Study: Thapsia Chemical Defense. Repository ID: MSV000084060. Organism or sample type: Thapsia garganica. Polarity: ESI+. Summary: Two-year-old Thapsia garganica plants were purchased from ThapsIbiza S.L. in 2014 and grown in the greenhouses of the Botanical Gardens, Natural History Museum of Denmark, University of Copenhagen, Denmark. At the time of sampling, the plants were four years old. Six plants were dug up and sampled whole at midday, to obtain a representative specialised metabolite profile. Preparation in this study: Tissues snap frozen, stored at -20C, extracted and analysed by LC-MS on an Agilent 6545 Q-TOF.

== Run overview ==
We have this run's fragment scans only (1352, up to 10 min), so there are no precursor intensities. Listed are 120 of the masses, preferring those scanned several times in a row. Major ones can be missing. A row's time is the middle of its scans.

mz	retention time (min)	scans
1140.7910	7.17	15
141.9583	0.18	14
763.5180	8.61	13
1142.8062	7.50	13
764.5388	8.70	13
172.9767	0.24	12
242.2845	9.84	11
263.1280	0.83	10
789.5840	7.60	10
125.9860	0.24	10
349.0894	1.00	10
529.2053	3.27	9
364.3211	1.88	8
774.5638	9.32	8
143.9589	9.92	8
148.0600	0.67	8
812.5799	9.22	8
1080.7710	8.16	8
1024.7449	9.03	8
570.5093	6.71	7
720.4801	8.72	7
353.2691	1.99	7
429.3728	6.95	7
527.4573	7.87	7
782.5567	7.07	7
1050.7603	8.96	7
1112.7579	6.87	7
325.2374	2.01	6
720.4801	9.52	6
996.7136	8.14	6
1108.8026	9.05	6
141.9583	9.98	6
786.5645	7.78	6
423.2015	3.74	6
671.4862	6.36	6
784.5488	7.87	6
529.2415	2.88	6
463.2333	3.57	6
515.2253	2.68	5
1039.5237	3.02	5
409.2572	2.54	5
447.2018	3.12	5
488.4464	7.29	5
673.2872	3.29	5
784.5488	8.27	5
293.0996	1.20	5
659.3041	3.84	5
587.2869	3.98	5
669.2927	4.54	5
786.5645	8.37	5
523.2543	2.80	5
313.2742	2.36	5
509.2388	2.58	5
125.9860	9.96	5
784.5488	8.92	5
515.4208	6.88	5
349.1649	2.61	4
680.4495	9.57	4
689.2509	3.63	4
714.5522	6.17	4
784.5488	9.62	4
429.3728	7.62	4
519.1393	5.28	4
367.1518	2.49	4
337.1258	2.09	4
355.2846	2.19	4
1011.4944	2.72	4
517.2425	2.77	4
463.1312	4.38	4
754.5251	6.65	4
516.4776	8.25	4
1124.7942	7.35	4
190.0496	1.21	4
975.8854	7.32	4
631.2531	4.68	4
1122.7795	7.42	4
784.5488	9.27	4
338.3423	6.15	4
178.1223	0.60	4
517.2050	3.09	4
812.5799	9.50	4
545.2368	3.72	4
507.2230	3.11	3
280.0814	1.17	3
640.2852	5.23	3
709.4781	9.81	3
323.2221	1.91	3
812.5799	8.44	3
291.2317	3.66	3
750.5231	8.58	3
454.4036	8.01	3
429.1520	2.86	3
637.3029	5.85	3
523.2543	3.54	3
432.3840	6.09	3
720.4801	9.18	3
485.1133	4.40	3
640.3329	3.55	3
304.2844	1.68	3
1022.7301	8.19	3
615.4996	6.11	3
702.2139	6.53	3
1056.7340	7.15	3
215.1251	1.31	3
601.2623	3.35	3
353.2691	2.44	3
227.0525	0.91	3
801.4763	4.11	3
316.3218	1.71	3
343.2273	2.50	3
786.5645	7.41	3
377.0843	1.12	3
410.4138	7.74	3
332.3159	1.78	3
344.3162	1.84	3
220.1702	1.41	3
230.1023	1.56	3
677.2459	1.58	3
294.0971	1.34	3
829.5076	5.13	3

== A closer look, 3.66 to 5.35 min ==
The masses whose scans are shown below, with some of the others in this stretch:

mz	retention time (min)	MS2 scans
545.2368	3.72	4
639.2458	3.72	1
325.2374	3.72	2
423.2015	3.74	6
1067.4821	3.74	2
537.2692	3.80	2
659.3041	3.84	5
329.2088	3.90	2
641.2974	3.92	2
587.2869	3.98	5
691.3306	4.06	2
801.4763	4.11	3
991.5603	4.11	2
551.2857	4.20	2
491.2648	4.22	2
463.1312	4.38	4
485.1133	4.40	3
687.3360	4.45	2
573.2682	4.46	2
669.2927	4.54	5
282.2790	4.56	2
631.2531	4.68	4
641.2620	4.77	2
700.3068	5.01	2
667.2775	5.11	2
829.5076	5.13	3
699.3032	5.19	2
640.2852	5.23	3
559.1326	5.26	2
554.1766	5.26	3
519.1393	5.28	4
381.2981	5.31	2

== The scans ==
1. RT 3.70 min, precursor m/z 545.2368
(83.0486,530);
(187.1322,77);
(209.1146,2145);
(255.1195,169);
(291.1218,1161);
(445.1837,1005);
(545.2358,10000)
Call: Likely Neohelmanthicin C, CC=C(C)C(=O)OC(c1cc(OC)c2c(c1)OCO2)C(C)OC(=O)C(C)(O)C(C)OC(=O)CCCCC (C27H38O10, [M+Na]+).
Peaks:
  83.0486: C5H7O+
  209.1146: C10H18NaO3+
  255.1195: C11H20NaO5+
  291.1218: C16H19O5+
  545.2358: C27H38NaO10+ (precursor)
Possible structures for C27H38O10 [M+Na]+ (probability):
  Neohelmanthicin C, CC=C(C)C(=O)OC(c1cc(OC)c2c(c1)OCO2)C(C)OC(=O)C(C)(O)C(C)OC(=O)CCCCC (0.73)
  other (0.27)

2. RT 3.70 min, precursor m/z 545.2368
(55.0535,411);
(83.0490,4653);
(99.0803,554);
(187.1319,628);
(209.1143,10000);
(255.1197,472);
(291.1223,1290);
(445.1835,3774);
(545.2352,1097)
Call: Likely Neohelmanthicin C, CC=C(C)C(=O)OC(c1cc(OC)c2c(c1)OCO2)C(C)OC(=O)C(C)(O)C(C)OC(=O)CCCCC (C27H38O10, [M+Na]+).
Peaks:
  55.0535: C4H7+
  83.0490: C5H7O+
  99.0803: C6H11O+
  187.1319: C10H19O3+
  209.1143: C10H18NaO3+
  255.1197: C11H20NaO5+
  291.1223: C16H19O5+
  545.2352: C27H38NaO10+ (precursor)
Possible structures for C27H38O10 [M+Na]+ (probability):
  Neohelmanthicin C, CC=C(C)C(=O)OC(c1cc(OC)c2c(c1)OCO2)C(C)OC(=O)C(C)(O)C(C)OC(=O)CCCCC (0.73)
  other (0.27)

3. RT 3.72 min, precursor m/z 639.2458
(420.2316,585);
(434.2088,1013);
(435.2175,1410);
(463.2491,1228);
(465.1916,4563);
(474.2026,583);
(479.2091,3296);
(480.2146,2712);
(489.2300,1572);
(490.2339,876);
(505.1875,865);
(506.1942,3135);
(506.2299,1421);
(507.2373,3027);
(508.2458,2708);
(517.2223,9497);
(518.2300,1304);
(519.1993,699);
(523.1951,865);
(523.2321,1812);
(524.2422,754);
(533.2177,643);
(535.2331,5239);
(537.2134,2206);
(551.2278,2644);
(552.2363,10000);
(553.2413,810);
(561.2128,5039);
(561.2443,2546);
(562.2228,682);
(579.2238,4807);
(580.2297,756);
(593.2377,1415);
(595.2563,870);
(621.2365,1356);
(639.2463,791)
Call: Likely formula C35H34N4O8 ([M+H]+, ion C35H35N4O8+). Class: Tetrapyrroles and derivatives.
Peaks:
  420.2316: C30H30NO+
  506.1942: C32H28NO5+
  508.2458: C33H34NO4+
  523.1951: C30H27N4O5+
  524.2422: C33H34NO5+
  537.2134: C31H29N4O5+
  551.2278: C32H31N4O5+ loss of C3H4O3
  552.2363: C34H34NO6+ loss of CHN3O2
  561.2128: C33H29N4O5+ loss of C2H6O3
  579.2238: C33H31N4O6+ loss of C2H4O2
  593.2377: C34H33N4O6+ loss of CH2O2
  595.2563: C34H35N4O6+ loss of CO2
  621.2365: C35H33N4O7+ loss of H2O
  639.2463: C35H35N4O8+ (precursor)

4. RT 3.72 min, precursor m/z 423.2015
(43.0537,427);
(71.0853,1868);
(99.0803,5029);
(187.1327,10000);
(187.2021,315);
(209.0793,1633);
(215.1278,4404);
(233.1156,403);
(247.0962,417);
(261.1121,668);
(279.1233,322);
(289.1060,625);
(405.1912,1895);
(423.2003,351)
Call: Tentative composition C22H31O8+. A better scan would help confirm this.
Peaks:
  43.0537: C3H7+
  71.0853: C5H11+
  99.0803: C6H11O+
  187.1327: C10H19O3+
  209.0793: C11H13O4+
  215.1278: C11H19O4+
  233.1156: C14H17O3+
  247.0962: C14H15O4+
  261.1121: C15H17O4+
  289.1060: C16H17O5+
  405.1912: C22H29O7+ loss of H2O
  423.2003: C22H31O8+ (precursor)

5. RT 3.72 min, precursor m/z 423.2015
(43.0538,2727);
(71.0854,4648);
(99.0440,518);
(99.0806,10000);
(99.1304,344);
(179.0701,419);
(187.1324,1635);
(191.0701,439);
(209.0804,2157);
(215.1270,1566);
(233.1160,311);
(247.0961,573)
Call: Tentative composition C22H31O8+. A better scan would help confirm this.
Peaks:
  43.0538: C3H7+
  71.0854: C5H11+
  99.0440: C5H7O2+
  99.0806: C6H11O+
  179.0701: C10H11O3+
  187.1324: C10H19O3+
  191.0701: C11H11O3+
  209.0804: C11H13O4+
  215.1270: C11H19O4+
  247.0961: C14H15O4+

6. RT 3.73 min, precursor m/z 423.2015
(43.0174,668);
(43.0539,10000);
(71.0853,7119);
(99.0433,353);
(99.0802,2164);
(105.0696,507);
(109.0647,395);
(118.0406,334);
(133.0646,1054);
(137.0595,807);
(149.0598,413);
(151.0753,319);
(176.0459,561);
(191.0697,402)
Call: Tentative composition C22H31O8+. A better scan would help confirm this.
Peaks:
  43.0174: C2H3O+
  43.0539: C3H7+
  71.0853: C5H11+
  99.0802: C6H11O+
  105.0696: C8H9+
  133.0646: C9H9O+
  137.0595: C8H9O2+
  149.0598: C9H9O2+
  191.0697: C11H11O3+

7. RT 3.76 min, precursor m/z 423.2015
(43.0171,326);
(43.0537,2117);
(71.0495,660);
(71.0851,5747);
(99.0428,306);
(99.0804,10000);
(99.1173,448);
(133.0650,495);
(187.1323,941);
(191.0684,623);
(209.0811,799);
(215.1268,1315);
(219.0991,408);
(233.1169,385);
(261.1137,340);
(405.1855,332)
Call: Tentative composition C22H31O8+. A better scan would help confirm this.
Peaks:
  43.0537: C3H7+
  71.0495: C4H7O+
  71.0851: C5H11+
  99.0804: C6H11O+
  99.1173: C7H15+
  133.0650: C9H9O+
  187.1323: C10H19O3+
  191.0684: C11H11O3+
  209.0811: C11H13O4+
  215.1268: C11H19O4+
  219.0991: C13H15O3+

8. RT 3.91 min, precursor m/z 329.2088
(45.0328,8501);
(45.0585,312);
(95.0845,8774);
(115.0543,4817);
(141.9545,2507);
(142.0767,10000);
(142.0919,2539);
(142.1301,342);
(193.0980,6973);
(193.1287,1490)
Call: The ion is C19H30NaO3+. This ion alone may not settle the call.
Peaks:
  45.0328: C2H5O+
  95.0845: C7H11+
  115.0543: C9H7+
  142.0767: C11H10+•

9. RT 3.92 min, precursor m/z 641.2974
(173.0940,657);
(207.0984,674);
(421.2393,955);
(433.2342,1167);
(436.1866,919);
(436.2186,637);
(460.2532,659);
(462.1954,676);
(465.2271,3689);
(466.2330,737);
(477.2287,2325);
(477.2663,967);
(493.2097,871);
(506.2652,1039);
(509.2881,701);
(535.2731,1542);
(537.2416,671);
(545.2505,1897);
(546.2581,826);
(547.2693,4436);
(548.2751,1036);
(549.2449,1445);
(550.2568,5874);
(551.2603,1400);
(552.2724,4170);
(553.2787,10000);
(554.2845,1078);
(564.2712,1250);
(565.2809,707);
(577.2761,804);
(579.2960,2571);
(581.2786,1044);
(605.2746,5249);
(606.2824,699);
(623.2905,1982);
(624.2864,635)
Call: Likely formula C36H40N4O7 ([M+H]+, ion C36H41N4O7+).
Peaks:
  421.2393: C28H29N4+
  462.1954: C33H24N3+
  535.2731: C35H37NO4+•
  546.2581: C31H36N3O6+ loss of C5H5NO
  553.2787: C33H37N4O4+ loss of C3H4O3
  565.2809: C34H37N4O4+ loss of C2H4O3
  579.2960: C35H39N4O4+ loss of CH2O3
  605.2746: C36H37N4O5+ loss of 2 H2O

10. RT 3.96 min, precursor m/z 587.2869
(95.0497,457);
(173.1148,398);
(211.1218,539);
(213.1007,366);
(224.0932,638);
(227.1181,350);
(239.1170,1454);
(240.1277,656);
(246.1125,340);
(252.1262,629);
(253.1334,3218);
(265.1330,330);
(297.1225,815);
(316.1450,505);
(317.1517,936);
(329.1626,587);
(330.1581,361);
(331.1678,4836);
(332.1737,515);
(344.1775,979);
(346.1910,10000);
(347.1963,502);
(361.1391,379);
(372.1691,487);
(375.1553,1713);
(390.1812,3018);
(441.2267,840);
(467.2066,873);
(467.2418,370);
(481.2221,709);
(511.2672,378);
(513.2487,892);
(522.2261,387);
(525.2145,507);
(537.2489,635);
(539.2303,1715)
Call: Likely formula C33H38N4O6 ([M+H]+, ion C33H39N4O6+). Class: Tetrapyrroles and derivatives.
Peaks:
  95.0497: C6H7O+
  211.1218: C14H15N2+
  239.1170: C15H15N2O+
  253.1334: C16H17N2O+
  297.1225: C17H17N2O3+
  317.1517: C22H21O2+
  329.1626: C22H21N2O+
  331.1678: C23H23O2+
  346.1910: C22H24N3O+
  372.1691: C23H22N3O2+
  441.2267: C27H29N4O2+
  467.2066: C28H27N4O3+
  481.2221: C29H29N4O3+
  513.2487: C30H33N4O4+ loss of C3H6O2
  525.2145: C30H29N4O5+
  537.2489: C32H33N4O4+
  539.2303: C31H31N4O5+
Possible structures for C33H38N4O6 [M+H]+ (probability):
  CCC1=C(C)C(=Cc2[nH]c(C=C3N=C(C=C4NC(=O)C(C)=C4CC)C(C)=C3CCC(=O)O)c(CCC(=O)O)c2C)NC1=O (0.07)
  CCC1=C(C)C(=O)NC1=CC1=NC(=Cc2[nH]c(C=C3NC(=O)C(C)=C3CC)c(C)c2CCC(=O)O)C(CCC(=O)O)=C1C (0.05)
  other (0.88)

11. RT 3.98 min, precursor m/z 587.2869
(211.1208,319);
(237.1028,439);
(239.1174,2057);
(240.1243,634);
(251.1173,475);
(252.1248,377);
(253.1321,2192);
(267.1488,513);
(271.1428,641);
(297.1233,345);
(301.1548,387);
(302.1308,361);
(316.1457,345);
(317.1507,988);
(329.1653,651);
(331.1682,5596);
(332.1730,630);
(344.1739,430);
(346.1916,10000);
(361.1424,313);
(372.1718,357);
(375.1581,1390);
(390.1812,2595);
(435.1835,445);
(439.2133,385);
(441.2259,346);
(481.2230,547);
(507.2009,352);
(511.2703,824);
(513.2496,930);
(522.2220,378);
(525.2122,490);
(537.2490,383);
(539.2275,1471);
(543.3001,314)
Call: Likely formula C33H38N4O6 ([M+H]+, ion C33H39N4O6+). Class: Tetrapyrroles and derivatives.
Peaks:
  237.1028: C15H13N2O+
  239.1174: C15H15N2O+
  251.1173: C16H15N2O+
  253.1321: C16H17N2O+
  267.1488: C17H19N2O+
  271.1428: C16H19N2O2+
  329.1653: C22H21N2O+
  331.1682: C23H23O2+
  344.1739: C22H22N3O+
  375.1581: C24H23O4+
  481.2230: C29H29N4O3+
  511.2703: C31H35N4O3+ loss of C2H4O3
  513.2496: C30H33N4O4+ loss of C3H6O2
  525.2122: C30H29N4O5+
  539.2275: C31H31N4O5+
Possible structures for C33H38N4O6 [M+H]+ (probability):
  CCC1=C(C)C(=Cc2[nH]c(C=C3N=C(C=C4NC(=O)C(C)=C4CC)C(C)=C3CCC(=O)O)c(CCC(=O)O)c2C)NC1=O (0.07)
  CCC1=C(C)C(=O)NC1=CC1=NC(=Cc2[nH]c(C=C3NC(=O)C(C)=C3CC)c(C)c2CCC(=O)O)C(CCC(=O)O)=C1C (0.05)
  other (0.88)

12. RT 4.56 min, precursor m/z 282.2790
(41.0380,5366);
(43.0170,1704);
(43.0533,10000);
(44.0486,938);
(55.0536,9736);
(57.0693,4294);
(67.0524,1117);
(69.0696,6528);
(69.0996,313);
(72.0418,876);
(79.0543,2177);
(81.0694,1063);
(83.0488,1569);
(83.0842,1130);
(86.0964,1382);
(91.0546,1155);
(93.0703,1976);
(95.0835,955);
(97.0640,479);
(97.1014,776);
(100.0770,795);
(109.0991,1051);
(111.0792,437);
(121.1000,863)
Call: Likely formula C18H35NO ([M+H]+, ion C18H36NO+).
Peaks:
  41.0380: C3H5+
  43.0170: C2H3O+
  43.0533: C3H7+
  44.0486: C2H6N+
  55.0536: C4H7+
  57.0693: C4H9+
  69.0696: C5H9+
  79.0543: C6H7+
  81.0694: C6H9+
  83.0488: C5H7O+
  83.0842: C6H11+
  86.0964: C5H12N+
  91.0546: C7H7+
  93.0703: C7H9+
  97.0640: C6H9O+
  97.1014: C7H13+
  111.0792: C7H11O+
  121.1000: C9H13+

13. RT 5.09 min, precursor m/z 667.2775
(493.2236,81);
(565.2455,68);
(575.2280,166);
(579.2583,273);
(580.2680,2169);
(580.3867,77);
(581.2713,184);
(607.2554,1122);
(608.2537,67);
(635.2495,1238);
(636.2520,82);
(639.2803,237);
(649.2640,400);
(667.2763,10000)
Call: Likely formula C37H38N4O8 ([M+H]+, ion C37H39N4O8+). Class: Tetrapyrroles and derivatives.
Peaks:
  575.2280: C34H31N4O5+ loss of C3H8O3
  579.2583: C34H35N4O5+ loss of C3H4O3
  580.2680: C36H38NO6+ loss of CHN3O2
  607.2554: C35H35N4O6+ loss of C2H4O2
  635.2495: C36H35N4O7+ loss of CH4O
  639.2803: C36H39N4O7+ loss of CO
  649.2640: C37H37N4O7+ loss of H2O
  667.2763: C37H39N4O8+ (precursor)

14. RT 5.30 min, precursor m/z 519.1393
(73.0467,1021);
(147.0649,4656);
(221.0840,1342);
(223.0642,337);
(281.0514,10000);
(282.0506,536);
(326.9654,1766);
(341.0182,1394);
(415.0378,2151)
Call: Reads as siloxane background ion.

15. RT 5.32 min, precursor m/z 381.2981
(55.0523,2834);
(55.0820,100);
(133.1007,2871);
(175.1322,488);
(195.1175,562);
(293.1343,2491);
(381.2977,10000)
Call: The ion is C21H42NaO4+. This ion alone may not settle the call.

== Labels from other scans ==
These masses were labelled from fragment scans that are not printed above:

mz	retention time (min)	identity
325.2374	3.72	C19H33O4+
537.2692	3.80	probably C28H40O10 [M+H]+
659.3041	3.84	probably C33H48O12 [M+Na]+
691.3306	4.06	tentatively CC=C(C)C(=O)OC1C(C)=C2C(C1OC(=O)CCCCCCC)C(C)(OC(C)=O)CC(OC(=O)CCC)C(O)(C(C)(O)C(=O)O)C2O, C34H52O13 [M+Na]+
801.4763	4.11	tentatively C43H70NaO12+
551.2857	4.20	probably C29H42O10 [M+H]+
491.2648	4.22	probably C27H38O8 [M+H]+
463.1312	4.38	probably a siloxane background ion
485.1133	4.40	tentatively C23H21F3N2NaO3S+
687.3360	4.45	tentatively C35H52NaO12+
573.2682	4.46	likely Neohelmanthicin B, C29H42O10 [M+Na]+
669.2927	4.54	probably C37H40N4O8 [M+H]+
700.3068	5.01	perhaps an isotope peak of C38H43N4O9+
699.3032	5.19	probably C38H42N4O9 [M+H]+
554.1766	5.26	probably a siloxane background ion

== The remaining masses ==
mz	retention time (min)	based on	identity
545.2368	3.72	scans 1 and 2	likely Neohelmanthicin C, C27H38O10 [M+Na]+
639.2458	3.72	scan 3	probably C35H34N4O8 [M+H]+
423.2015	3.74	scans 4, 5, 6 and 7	tentatively C22H31O8+
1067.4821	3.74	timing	probably [2M+Na]+ of the molecule that gives 545.2368 (likely Neohelmanthicin C)
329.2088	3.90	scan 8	probably C19H30NaO3+
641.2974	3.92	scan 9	probably C36H40N4O7 [M+H]+
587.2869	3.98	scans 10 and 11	probably C33H38N4O6 [M+H]+
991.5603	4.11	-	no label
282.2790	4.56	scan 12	probably C18H35NO [M+H]+
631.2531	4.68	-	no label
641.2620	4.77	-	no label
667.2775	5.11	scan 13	probably C37H38N4O8 [M+H]+
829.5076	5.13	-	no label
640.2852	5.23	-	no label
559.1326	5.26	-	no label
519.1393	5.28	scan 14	probably a siloxane background ion
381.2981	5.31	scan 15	probably C21H42NaO4+

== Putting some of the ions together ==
- At 3.72 min, 2 masses probably come from one molecule, likely Neohelmanthicin C (C27H38O10): 545.2368 [M+Na]+ and 1067.4821 [2M+Na]+.